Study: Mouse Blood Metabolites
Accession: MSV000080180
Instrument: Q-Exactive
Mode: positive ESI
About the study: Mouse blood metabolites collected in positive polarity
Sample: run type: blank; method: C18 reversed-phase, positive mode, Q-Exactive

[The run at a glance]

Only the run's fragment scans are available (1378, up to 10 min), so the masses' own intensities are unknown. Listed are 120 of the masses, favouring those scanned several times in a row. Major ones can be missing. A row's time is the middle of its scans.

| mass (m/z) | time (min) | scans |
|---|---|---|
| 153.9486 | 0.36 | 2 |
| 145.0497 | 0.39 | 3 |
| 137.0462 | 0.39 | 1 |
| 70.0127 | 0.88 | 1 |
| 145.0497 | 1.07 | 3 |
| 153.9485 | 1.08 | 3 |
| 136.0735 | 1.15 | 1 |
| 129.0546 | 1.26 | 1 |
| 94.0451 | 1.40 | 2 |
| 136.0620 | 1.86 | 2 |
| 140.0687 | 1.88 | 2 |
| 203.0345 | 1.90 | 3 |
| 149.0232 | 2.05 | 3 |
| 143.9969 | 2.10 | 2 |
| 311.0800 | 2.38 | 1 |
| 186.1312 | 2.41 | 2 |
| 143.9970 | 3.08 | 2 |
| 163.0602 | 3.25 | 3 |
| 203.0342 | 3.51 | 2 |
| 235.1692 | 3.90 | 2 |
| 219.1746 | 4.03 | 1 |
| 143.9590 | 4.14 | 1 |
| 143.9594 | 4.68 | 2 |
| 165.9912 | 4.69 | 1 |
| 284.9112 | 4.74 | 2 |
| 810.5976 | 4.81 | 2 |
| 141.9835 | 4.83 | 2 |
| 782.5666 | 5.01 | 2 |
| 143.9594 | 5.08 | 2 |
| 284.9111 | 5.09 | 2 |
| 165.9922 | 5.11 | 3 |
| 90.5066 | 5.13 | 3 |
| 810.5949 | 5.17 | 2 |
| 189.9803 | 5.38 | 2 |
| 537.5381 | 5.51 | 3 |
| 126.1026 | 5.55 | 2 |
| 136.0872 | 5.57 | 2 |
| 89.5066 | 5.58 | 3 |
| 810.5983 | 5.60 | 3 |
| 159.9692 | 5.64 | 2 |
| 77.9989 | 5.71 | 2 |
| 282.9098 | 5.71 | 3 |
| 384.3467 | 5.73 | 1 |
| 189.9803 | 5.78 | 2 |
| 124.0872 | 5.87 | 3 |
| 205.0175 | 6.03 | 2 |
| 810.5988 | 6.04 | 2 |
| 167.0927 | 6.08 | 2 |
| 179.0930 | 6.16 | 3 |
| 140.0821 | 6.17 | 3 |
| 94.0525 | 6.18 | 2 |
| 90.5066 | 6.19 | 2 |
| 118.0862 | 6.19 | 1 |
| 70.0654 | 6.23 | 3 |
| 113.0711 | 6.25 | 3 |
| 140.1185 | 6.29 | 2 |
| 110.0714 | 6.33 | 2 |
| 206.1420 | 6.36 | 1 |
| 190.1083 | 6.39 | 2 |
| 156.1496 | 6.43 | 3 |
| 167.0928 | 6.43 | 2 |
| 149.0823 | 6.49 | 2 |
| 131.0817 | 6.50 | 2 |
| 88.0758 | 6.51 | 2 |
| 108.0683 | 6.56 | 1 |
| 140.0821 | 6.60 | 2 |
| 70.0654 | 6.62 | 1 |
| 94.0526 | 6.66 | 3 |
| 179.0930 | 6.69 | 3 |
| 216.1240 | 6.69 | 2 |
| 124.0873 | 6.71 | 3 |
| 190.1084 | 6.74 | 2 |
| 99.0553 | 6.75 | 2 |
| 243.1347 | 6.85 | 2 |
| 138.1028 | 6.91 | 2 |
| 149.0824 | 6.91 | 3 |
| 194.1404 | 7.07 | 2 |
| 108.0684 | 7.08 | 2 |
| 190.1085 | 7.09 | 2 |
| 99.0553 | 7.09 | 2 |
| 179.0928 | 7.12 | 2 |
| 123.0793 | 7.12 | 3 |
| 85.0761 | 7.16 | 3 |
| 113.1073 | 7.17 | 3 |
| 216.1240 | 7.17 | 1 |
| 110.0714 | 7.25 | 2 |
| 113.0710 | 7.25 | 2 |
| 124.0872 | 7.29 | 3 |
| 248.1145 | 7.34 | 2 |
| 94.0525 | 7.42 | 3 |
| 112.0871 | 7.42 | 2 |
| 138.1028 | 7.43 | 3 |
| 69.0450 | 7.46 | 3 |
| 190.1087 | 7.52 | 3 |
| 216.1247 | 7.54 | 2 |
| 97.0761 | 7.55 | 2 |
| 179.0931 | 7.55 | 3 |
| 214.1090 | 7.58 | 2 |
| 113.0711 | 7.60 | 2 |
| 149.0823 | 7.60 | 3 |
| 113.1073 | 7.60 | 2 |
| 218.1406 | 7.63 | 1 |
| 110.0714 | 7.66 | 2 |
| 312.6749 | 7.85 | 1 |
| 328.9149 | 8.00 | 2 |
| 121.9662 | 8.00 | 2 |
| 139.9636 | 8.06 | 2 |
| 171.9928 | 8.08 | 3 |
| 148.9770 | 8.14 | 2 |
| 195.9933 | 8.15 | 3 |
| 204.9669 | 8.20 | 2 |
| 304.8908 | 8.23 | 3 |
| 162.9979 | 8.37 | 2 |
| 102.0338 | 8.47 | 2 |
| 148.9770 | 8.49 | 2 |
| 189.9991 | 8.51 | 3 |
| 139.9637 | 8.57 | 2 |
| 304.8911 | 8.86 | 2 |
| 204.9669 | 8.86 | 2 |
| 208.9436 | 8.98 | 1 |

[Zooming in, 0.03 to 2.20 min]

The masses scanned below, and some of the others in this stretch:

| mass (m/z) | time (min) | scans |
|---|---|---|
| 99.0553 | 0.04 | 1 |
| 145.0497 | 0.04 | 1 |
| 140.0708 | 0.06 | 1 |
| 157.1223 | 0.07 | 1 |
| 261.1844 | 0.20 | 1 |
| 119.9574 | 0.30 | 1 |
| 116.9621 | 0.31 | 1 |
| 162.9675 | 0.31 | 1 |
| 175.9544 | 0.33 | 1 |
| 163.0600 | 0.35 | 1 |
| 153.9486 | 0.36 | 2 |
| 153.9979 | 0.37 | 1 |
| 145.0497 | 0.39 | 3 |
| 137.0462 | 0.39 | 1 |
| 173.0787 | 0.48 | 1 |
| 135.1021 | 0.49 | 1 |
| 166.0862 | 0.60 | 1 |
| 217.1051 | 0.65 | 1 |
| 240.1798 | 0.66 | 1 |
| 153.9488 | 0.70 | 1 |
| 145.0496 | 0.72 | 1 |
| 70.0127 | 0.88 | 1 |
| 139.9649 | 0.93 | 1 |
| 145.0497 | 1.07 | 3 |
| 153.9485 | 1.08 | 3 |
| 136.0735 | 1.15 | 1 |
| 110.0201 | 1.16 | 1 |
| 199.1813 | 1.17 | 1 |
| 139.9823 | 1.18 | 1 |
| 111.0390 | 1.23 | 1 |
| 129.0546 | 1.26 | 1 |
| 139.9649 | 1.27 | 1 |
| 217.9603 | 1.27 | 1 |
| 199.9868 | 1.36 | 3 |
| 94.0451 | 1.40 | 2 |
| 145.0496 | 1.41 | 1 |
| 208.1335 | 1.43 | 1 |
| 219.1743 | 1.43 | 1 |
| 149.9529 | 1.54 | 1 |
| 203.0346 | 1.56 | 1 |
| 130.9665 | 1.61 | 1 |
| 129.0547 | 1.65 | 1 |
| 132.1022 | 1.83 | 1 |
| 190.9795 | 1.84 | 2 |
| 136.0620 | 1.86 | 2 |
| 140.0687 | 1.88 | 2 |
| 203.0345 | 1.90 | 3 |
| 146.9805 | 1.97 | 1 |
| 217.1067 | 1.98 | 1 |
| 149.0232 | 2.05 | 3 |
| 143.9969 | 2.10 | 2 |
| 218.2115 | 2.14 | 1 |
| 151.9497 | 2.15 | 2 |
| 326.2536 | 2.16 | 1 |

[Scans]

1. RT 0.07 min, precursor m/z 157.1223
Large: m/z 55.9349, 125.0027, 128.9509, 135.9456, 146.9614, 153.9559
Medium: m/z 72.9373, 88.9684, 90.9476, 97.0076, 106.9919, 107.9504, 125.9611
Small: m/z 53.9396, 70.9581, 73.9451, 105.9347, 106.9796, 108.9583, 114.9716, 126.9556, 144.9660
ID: C9H17O2+; most likely C9H16O2 as [M+H]+. No structure assigned. Much of the strong signal is not assigned to this ion.

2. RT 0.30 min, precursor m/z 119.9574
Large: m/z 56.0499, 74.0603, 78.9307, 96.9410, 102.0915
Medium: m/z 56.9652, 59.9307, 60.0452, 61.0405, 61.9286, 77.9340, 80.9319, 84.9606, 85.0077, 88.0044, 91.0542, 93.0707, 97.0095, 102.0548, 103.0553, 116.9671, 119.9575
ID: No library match. No confident formula.

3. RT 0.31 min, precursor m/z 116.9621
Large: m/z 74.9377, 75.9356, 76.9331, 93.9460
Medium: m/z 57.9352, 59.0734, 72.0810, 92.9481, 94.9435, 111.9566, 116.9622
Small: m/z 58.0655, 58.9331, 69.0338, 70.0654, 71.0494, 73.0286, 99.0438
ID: Likely inorganic or metal-containing ion.

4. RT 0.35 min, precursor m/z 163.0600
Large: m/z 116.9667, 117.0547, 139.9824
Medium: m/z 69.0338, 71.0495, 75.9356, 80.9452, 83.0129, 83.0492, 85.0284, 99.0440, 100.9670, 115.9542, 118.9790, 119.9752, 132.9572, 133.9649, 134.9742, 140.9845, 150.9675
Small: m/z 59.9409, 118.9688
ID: Composition C6H11O5+; not identified further. Much of the strong signal is not assigned to this ion.

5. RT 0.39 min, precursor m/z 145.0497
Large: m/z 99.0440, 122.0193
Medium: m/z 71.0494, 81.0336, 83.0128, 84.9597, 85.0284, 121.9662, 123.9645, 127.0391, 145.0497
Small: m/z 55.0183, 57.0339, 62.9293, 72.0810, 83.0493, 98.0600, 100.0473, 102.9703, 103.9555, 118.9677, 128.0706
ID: Composition C6H9O4+; not identified further.
Fragment ions: 145.0497 C6H9O4+ (precursor) | 127.0391 C6H7O3+ (H2O lost) | 99.0440 C5H7O2+ (CH2O2 lost) | 85.0284 C4H5O2+ (C2H4O2 lost) | 83.0128 C4H3O2+ (C2H6O2 lost) | 81.0336 C5H5O+ (CH2O2 + H2O lost) | 71.0494 C4H7O+ (C2H2O3 lost) | 57.0339 C3H5O+ (C3H4O3 lost)

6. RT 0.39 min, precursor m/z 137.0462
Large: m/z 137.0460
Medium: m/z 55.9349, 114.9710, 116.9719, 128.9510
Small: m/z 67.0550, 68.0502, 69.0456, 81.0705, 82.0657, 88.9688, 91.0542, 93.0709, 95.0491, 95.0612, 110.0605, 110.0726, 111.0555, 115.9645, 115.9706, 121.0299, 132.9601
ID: Best ion formula, uncertain: C5H5N4O+. A better scan would help confirm this.

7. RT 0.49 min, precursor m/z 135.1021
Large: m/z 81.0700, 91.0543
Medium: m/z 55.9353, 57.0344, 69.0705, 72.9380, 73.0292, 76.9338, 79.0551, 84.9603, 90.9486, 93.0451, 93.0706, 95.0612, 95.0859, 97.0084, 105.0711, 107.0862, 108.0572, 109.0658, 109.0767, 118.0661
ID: C6H15O3+; most likely C6H14O3 as [M+H]+. No structure assigned.

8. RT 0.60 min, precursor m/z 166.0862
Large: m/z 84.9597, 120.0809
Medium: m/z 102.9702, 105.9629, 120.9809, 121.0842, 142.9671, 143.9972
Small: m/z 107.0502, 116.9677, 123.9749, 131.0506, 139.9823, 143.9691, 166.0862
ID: Composition C9H12NO2+; not identified further. A better scan would help confirm this. Much of the strong signal is not assigned to this ion.

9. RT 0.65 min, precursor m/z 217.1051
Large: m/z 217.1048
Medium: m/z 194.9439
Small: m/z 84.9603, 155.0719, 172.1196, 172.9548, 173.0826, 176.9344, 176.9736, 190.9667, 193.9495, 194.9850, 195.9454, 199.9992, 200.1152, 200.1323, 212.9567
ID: Likely inorganic or metal-containing ion. A better scan would help confirm this.

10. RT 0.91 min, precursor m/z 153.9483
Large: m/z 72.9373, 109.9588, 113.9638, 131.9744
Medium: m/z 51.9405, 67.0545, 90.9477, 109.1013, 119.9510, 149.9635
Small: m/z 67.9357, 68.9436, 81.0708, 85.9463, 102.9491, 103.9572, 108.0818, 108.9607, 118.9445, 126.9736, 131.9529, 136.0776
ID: Likely inorganic or metal-containing ion.

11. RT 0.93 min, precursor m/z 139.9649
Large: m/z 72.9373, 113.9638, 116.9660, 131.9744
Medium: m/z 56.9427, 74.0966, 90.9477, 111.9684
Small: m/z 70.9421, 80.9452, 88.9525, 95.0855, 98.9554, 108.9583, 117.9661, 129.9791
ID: Likely inorganic or metal-containing ion.

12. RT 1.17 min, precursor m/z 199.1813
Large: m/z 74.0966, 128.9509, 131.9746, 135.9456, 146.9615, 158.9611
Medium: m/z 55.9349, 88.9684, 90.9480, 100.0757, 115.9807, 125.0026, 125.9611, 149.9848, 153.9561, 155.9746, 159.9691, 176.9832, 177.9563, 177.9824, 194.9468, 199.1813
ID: C11H23N2O+; most likely C11H22N2O as [M+H]+. No structure assigned. Much of the strong signal is not assigned to this ion.

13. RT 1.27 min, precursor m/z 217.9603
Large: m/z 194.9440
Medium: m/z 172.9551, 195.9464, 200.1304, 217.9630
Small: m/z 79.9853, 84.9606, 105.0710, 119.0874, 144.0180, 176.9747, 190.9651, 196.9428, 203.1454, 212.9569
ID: Likely inorganic or metal-containing ion.

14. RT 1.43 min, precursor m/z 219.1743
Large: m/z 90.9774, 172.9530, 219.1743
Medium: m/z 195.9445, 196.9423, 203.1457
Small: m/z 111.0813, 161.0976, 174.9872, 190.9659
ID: C15H23O+; most likely C15H22O as [M+H]+. No structure assigned. Much of the strong signal is not assigned to this ion.

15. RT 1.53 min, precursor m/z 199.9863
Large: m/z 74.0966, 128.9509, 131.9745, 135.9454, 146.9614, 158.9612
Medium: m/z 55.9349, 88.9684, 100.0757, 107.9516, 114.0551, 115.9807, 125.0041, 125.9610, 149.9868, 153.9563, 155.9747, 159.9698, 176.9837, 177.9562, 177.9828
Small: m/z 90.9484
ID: Likely inorganic or metal-containing ion.

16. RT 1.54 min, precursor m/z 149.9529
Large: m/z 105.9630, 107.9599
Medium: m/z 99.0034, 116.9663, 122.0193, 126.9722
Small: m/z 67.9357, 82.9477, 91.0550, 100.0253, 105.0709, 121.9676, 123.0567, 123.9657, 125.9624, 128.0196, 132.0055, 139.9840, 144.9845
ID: Likely inorganic or metal-containing ion.

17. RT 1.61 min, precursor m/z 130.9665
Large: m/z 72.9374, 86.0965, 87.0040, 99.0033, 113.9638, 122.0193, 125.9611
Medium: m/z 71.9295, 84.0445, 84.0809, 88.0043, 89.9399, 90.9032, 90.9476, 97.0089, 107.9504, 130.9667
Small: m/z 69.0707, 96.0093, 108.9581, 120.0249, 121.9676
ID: Probably not a sample metabolite as such: iron adduct ion, FeC2H5NO2+.

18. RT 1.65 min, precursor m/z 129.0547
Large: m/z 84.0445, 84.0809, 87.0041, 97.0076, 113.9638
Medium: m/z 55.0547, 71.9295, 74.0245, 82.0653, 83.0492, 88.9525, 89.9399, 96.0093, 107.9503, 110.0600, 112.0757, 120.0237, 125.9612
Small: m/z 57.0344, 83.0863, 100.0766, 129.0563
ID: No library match. No confident formula. Mass differences fit CH2O2 to 83.0492, C2H2O3 to 55.0547. Fragments with one fitting formula: 84.0445 C4H6NO+, 74.0245 C2H4NO2+, 57.0344 C3H5O+, 55.0547 C4H7+. Commonly read as 84.0445 (glutamate or glutamine fragment), though other structures fit.

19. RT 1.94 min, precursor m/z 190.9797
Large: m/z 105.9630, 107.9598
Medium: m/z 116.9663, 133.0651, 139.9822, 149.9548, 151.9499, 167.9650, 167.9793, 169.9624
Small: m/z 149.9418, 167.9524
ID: Likely inorganic or metal-containing ion.

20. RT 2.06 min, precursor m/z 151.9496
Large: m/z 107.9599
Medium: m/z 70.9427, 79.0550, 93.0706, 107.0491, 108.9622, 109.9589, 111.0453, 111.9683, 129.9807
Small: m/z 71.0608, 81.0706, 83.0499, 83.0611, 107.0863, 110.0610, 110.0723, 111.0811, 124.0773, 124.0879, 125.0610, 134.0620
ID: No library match. No confident formula. Mass differences fit CO2 to 107.9599.

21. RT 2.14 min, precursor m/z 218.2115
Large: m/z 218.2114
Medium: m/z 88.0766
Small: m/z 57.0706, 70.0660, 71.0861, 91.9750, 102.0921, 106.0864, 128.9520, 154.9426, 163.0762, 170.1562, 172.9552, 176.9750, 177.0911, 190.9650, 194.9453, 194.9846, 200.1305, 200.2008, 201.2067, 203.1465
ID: C12H28NO2+; most likely C12H27NO2 as [M+H]+. No structure assigned.
Fragment ions: 218.2114 C12H28NO2+ (precursor) | 200.2008 C12H26NO+ (H2O lost) | 106.0864 C4H12NO2+ (C8H16 lost) | 102.0921 C5H12NO+ (C7H16O lost) | 88.0766 C4H10NO+ (C8H18O lost) | 71.0861 C5H11+ (C7H17NO2 lost) | 70.0660 C4H8N+ | 57.0706 C4H9+ (C8H19NO2 lost)
Possible structures (probability): 2-[2-hydroxyethyl(octyl)amino]ethanol, CCCCCCCCN(CCO)CCO as [M+H]+: 0.36 | Dodecanoic acid, CCCCCCCCCCCC(=O)O as [M+NH4]+: 0.28 | not listed: 0.36

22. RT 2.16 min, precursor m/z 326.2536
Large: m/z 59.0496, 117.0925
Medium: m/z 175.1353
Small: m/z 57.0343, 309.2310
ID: Likely PPG (5), CC(O)COC(C)COC(C)COC(C)COC(C)CO (C15H32O6, [M+NH4]+). Class: Organooxygen compounds.
Fragment ions: 175.1353 C12H17N+• | 59.0496 C3H7O+ | 57.0343 C3H5O+
Possible structures for C15H32O6 [M+NH4]+ (probability): PPG (5), CC(O)COC(C)COC(C)COC(C)COC(C)CO: 0.71 | OCCCOCCCOCCCOCCCOCCCO: 0.09 | CC(O)COCC(C)OC(C)COCC(C)OC(C)CO: 0.03 | not listed: 0.17

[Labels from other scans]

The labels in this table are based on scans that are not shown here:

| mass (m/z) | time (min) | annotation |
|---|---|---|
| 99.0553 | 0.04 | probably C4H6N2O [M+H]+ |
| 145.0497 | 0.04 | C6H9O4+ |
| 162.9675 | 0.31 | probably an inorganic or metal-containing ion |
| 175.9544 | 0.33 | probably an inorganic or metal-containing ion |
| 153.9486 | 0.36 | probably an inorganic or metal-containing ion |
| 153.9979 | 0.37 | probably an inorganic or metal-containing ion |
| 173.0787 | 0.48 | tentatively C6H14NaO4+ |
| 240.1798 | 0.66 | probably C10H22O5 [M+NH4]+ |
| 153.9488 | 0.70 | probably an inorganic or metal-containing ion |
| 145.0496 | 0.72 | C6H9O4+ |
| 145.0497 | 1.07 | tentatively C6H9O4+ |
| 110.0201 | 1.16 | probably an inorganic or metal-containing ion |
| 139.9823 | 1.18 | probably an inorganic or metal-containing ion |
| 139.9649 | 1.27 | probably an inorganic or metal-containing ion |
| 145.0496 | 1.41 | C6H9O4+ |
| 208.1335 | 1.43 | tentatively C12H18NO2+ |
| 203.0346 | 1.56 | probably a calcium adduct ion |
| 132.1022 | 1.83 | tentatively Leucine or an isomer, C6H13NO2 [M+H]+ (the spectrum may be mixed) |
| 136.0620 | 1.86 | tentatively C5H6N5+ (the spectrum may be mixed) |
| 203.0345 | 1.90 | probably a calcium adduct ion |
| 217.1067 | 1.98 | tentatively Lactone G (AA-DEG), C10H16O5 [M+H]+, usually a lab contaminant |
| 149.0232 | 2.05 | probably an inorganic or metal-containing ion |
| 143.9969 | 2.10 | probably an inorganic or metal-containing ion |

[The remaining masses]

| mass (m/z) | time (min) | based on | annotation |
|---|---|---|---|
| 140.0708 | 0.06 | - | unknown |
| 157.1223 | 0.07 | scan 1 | probably C9H16O2 [M+H]+ (the spectrum may be mixed) |
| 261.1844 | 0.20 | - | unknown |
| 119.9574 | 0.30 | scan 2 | unknown |
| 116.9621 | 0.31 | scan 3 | probably an inorganic or metal-containing ion |
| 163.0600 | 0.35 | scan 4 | probably C6H11O5+ (the spectrum may be mixed) |
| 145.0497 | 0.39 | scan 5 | C6H9O4+ |
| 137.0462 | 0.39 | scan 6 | tentatively C5H5N4O+ |
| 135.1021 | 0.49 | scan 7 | probably C6H14O3 [M+H]+ |
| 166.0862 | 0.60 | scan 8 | probably C9H12NO2+ (the spectrum may be mixed) |
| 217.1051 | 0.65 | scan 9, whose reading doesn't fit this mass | unknown |
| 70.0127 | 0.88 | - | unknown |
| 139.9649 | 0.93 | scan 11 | probably an inorganic or metal-containing ion |
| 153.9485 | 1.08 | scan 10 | probably an inorganic or metal-containing ion |
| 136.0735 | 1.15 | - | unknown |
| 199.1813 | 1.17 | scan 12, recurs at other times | probably C11H22N2O [M+H]+ (the spectrum may be mixed) (perhaps background, or a peak's tail) |
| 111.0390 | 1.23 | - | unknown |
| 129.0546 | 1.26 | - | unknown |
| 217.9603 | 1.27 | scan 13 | probably an inorganic or metal-containing ion |
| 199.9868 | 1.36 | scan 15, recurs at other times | probably an inorganic or metal-containing ion (perhaps background, or a peak's tail) |
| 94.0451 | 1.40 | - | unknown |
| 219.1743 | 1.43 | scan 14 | probably C15H22O [M+H]+ (the spectrum may be mixed) |
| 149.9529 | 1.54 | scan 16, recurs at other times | probably an inorganic or metal-containing ion (perhaps background, or a peak's tail) |
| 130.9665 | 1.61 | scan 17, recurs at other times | probably an iron adduct ion (perhaps background, or a peak's tail) |
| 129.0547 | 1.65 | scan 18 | unknown |
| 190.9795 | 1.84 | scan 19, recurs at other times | probably an inorganic or metal-containing ion (perhaps background, or a peak's tail) |
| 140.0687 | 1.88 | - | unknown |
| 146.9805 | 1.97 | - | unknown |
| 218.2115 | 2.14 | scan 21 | probably C12H27NO2 [M+H]+ |
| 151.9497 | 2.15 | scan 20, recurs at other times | unknown (perhaps background, or a peak's tail) |
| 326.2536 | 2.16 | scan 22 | likely PPG (5), C15H32O6 [M+NH4]+, usually a lab contaminant |